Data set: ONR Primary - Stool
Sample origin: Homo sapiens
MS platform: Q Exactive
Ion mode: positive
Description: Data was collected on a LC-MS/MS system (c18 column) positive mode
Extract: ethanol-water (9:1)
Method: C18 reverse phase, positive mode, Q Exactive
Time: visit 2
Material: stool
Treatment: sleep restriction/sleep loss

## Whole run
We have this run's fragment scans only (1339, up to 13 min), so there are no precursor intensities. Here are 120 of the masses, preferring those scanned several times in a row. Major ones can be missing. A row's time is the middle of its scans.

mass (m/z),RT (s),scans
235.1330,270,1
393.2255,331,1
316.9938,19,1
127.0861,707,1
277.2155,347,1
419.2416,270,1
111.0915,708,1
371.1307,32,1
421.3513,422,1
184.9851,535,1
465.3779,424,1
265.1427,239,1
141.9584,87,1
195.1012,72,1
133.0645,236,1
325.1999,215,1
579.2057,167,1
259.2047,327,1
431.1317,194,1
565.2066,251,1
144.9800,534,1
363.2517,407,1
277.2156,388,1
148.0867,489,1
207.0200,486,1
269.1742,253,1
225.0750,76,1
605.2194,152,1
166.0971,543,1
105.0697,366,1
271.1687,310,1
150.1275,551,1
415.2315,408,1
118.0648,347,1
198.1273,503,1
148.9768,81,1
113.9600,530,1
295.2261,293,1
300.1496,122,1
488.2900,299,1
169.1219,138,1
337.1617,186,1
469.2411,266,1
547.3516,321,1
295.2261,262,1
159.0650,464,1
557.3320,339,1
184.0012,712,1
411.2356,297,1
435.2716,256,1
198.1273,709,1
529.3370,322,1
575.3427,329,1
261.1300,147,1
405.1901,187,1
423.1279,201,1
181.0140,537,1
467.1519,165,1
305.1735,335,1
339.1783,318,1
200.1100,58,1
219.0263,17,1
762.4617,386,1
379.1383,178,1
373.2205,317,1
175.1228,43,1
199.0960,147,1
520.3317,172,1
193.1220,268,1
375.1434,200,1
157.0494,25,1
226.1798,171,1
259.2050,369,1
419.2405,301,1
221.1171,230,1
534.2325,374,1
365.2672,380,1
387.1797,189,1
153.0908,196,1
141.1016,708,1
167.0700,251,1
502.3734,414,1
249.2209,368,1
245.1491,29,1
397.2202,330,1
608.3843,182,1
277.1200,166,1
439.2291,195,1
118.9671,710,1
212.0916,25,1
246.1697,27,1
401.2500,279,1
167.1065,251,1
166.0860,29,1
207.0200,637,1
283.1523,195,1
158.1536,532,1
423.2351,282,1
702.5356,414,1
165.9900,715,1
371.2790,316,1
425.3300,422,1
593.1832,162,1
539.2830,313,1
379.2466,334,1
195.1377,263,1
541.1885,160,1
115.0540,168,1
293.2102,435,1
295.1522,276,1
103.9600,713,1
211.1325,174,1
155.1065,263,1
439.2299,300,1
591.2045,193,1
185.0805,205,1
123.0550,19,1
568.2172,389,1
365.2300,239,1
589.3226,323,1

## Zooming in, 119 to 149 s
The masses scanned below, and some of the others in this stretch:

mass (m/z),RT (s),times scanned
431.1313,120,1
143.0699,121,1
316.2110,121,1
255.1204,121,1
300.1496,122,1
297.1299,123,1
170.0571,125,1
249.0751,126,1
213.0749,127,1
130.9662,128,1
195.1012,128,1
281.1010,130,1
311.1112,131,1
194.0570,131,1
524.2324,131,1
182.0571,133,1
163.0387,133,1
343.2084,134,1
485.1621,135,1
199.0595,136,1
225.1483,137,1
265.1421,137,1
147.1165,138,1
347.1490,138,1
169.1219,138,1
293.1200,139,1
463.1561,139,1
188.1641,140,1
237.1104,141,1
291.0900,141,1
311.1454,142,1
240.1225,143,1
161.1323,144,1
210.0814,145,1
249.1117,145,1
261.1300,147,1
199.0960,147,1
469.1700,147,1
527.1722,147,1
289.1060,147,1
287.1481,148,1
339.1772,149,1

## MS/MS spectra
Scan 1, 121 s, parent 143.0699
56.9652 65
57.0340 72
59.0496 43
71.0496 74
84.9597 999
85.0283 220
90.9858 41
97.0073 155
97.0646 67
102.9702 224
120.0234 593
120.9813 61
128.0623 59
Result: Ion formula C7H11O3+; adduct and structure open. Much of the strong signal is not assigned to this ion.

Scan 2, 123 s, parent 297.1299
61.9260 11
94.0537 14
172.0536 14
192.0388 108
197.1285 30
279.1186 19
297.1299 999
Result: Mass differences fit H2O to 279.1186.

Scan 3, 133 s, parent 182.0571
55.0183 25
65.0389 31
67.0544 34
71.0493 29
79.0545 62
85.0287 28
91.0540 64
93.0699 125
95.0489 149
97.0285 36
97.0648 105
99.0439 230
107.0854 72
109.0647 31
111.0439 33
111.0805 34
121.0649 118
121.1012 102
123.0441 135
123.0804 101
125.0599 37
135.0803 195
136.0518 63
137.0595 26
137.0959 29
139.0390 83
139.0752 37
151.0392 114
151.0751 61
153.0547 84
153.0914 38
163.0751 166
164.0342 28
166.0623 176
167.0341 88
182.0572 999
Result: Mass differences fit CH2O2 to 136.0518. Fragments with one fitting formula: 153.0547 C8H9O3+, 139.0390 C7H7O3+, 125.0599 C7H9O2+, 123.0441 C7H7O2+, 121.0649 C8H9O+, 111.0805 C7H11O+, 111.0439 C6H7O2+, 109.0647 C7H9O+, 99.0439 C5H7O2+, 97.0285 C5H5O2+, 91.0540 C7H7+, 85.0287 C4H5O2+, 79.0545 C6H7+, 71.0493 C4H7O+, 67.0544 C5H7+, 65.0389 C5H5+, 55.0183 C3H3O+. Often a marker: 91.0540 (benzyl or tropylium); isomers are possible.

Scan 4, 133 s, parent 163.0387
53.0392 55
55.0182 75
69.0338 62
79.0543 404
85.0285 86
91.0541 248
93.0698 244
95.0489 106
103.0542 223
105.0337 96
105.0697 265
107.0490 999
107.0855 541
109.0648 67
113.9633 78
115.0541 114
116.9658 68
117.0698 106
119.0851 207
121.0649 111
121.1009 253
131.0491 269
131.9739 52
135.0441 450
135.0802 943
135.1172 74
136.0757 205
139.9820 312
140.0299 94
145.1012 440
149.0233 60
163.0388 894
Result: Ion formula C9H7O3+; adduct and structure open.

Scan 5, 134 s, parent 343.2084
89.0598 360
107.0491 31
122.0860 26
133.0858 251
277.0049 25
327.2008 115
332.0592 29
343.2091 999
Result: Fragments with one fitting formula: 133.0858 C6H13O3+, 107.0491 C7H7O+, 89.0598 C4H9O2+. Often a marker: 133.0858 (polyethylene glycol unit), 89.0598 (polyethylene glycol unit); isomers are possible.

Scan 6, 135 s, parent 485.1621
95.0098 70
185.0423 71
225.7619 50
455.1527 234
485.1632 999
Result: Tentative composition C20H30NaO12+.
Annotated peaks:
- m/z 95.0098 C3H4NaO2+
- m/z 185.0423 C6H10NaO5+
- m/z 455.1527 C19H28NaO11+
- m/z 485.1632 C20H30NaO12+ precursor

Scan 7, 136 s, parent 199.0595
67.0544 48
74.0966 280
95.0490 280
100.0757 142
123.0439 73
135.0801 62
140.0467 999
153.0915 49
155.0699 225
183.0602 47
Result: [M+H]+ of C9H10O5; best candidate, uncertain: Syringic acid, COc1cc(C(=O)O)cc(OC)c1O. Class: Benzene and substituted derivatives.
Candidates for C9H10O5 [M+H]+, with the chance of each:
- Syringic acid, COc1cc(C(=O)O)cc(OC)c1O 57%
- 3-Hydroxy-4,5-dimethoxybenzoic acid, COc1cc(C(=O)O)cc(O)c1OC 5%
- not listed 38%
Annotated peaks:
- m/z 67.0544 C5H7+
- m/z 95.0490 C6H7O+
- m/z 123.0439 C7H7O2+
- m/z 140.0467 C7H8O3+•
- m/z 155.0699 C8H11O3+

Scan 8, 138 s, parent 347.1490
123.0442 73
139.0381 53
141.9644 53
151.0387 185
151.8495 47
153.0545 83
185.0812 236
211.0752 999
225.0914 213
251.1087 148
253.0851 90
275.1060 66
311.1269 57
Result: Ion C19H23O6+, likely [M+H]+ of C19H22O6; structure open.
Candidates for C19H22O6 [M+H]+, with the chance of each:
- Oc1ccc2cc1-c1cc(ccc1O)CC(O)C(O)CC(O)C(O)C2 48%
- Oc1ccc2cc1-c1cc(ccc1O)CC(O)C(O)C(O)CC(O)C2 8%
- not listed 44%
Annotated peaks:
- m/z 123.0442 C7H7O2+
- m/z 139.0381 C7H7O3+
- m/z 151.0387 C8H7O3+
- m/z 153.0545 C8H9O3+
- m/z 185.0812 C9H13O4+
- m/z 211.0752 C14H11O2+
- m/z 225.0914 C15H13O2+
- m/z 253.0851 C16H13O3+
- m/z 275.1060 C19H15O2+
- m/z 311.1269 C19H19O4+

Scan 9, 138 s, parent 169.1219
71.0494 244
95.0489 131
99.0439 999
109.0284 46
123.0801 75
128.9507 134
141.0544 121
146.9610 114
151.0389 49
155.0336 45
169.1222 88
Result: Ion C10H17O2+, likely [M+H]+ of C10H16O2; structure open.
Annotated peaks:
- m/z 71.0494 C4H7O+
- m/z 95.0489 C6H7O+
- m/z 99.0439 C5H7O2+
- m/z 123.0801 C8H11O+
- m/z 169.1222 C10H17O2+ precursor

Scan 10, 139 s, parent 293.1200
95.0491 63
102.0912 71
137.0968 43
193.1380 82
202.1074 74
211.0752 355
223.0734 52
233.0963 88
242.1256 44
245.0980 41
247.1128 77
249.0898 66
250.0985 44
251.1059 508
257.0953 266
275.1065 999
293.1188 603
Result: Fragments with one fitting formula: 102.0912 C5H12NO+, 95.0491 C6H7O+.

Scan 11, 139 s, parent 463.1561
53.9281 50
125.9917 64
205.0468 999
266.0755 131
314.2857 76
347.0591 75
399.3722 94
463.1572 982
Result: Tentative composition C21H28NaO10+.
Annotated peaks:
- m/z 205.0468 C9H10NaO4+
- m/z 266.0755 C11H15NaO6+•
- m/z 463.1572 C21H28NaO10+ precursor

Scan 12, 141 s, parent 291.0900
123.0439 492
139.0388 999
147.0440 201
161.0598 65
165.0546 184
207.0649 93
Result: Candidate ion formulas, none certain: C12H19O6S+ 0.24. Fragments with one fitting formula: 139.0388 C7H7O3+, 123.0439 C7H7O2+.

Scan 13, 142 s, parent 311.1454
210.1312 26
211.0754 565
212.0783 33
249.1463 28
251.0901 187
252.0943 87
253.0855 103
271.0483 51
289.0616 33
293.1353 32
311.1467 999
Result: Tentative composition C14H24NaO6+. Another ion of the same compound would help confirm this.

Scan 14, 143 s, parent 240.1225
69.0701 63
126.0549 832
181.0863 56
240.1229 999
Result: Ion C12H18NO4+, likely [M+H]+ of C12H17NO4; structure open.
Candidates for C12H17NO4 [M+H]+, with the chance of each:
- 6-(3-hydroxy-2-methyl-4-oxo-1-pyridinyl)hexanoic acid, Cc1c(O)c(=O)ccn1CCCCCC(=O)O 19%
- 6-(4-hydroxy-2-methyl-6-oxo-1-pyridinyl)hexanoic acid, Cc1cc(O)cc(=O)n1CCCCCC(=O)O 3%
- not listed 78%
Annotated peaks:
- m/z 69.0701 C5H9+
- m/z 126.0549 C6H8NO2+
- m/z 181.0863 C10H13O3+
- m/z 240.1229 C12H18NO4+ precursor

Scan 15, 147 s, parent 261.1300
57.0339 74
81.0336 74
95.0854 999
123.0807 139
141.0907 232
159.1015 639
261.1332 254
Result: Tentative composition C12H21O6+.
Candidates for C12H20O6 [M+H]+, with the chance of each:
- CC(=O)OC1C(C)(CO)OC(C)C1(C)OC(C)=O 5%
- CC(=O)OCC1OC(C)C(OC(C)=O)C(O)C1C 4%
- 4,7-diacetyloxy-3-methylheptanoic acid, CC(=O)OCCCC(OC(C)=O)C(C)CC(=O)O 4%
- not listed 87%
Annotated peaks:
- m/z 57.0339 C3H5O+
- m/z 81.0336 C5H5O+
- m/z 95.0854 C7H11+
- m/z 123.0807 C8H11O+
- m/z 141.0907 C8H13O2+
- m/z 159.1015 C8H15O3+
- m/z 261.1332 C12H21O6+ precursor

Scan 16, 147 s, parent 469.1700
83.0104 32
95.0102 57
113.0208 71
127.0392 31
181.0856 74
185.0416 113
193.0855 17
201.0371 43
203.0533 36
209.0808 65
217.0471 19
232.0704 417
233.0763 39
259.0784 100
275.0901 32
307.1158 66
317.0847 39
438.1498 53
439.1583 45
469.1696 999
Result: Tentative composition C22H29O11+. The call may need more than this one scan.

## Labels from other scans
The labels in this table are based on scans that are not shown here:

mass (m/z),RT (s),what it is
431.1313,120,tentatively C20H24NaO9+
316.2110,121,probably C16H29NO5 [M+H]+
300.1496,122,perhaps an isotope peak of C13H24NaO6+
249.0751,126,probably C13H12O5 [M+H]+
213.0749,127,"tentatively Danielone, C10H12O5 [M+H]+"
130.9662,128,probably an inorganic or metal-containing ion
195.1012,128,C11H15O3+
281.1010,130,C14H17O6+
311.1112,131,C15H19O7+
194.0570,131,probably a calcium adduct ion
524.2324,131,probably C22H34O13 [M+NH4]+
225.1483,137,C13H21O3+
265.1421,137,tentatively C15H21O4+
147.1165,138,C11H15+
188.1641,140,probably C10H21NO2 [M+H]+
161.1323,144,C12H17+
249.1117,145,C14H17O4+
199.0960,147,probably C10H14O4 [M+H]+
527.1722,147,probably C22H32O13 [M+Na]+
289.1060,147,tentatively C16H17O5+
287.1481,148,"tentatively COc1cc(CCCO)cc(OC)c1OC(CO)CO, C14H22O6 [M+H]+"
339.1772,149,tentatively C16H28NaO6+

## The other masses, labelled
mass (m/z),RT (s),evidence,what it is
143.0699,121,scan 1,probably C7H11O3+ (the spectrum may be mixed)
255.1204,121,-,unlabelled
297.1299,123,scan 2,unlabelled
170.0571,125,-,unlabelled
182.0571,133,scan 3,unlabelled
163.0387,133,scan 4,probably C9H7O3+
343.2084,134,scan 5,unlabelled
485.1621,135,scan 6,tentatively C20H30NaO12+
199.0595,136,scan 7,"tentatively Syringic acid, C9H10O5 [M+H]+"
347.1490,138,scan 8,probably C19H22O6 [M+H]+
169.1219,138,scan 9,probably C10H16O2 [M+H]+
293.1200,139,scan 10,unlabelled
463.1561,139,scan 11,tentatively C21H28NaO10+
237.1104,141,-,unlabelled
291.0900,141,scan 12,unlabelled
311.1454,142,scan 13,tentatively C14H24NaO6+
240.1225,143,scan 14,probably C12H17NO4 [M+H]+
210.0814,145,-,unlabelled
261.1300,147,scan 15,tentatively C12H21O6+
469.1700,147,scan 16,tentatively C22H29O11+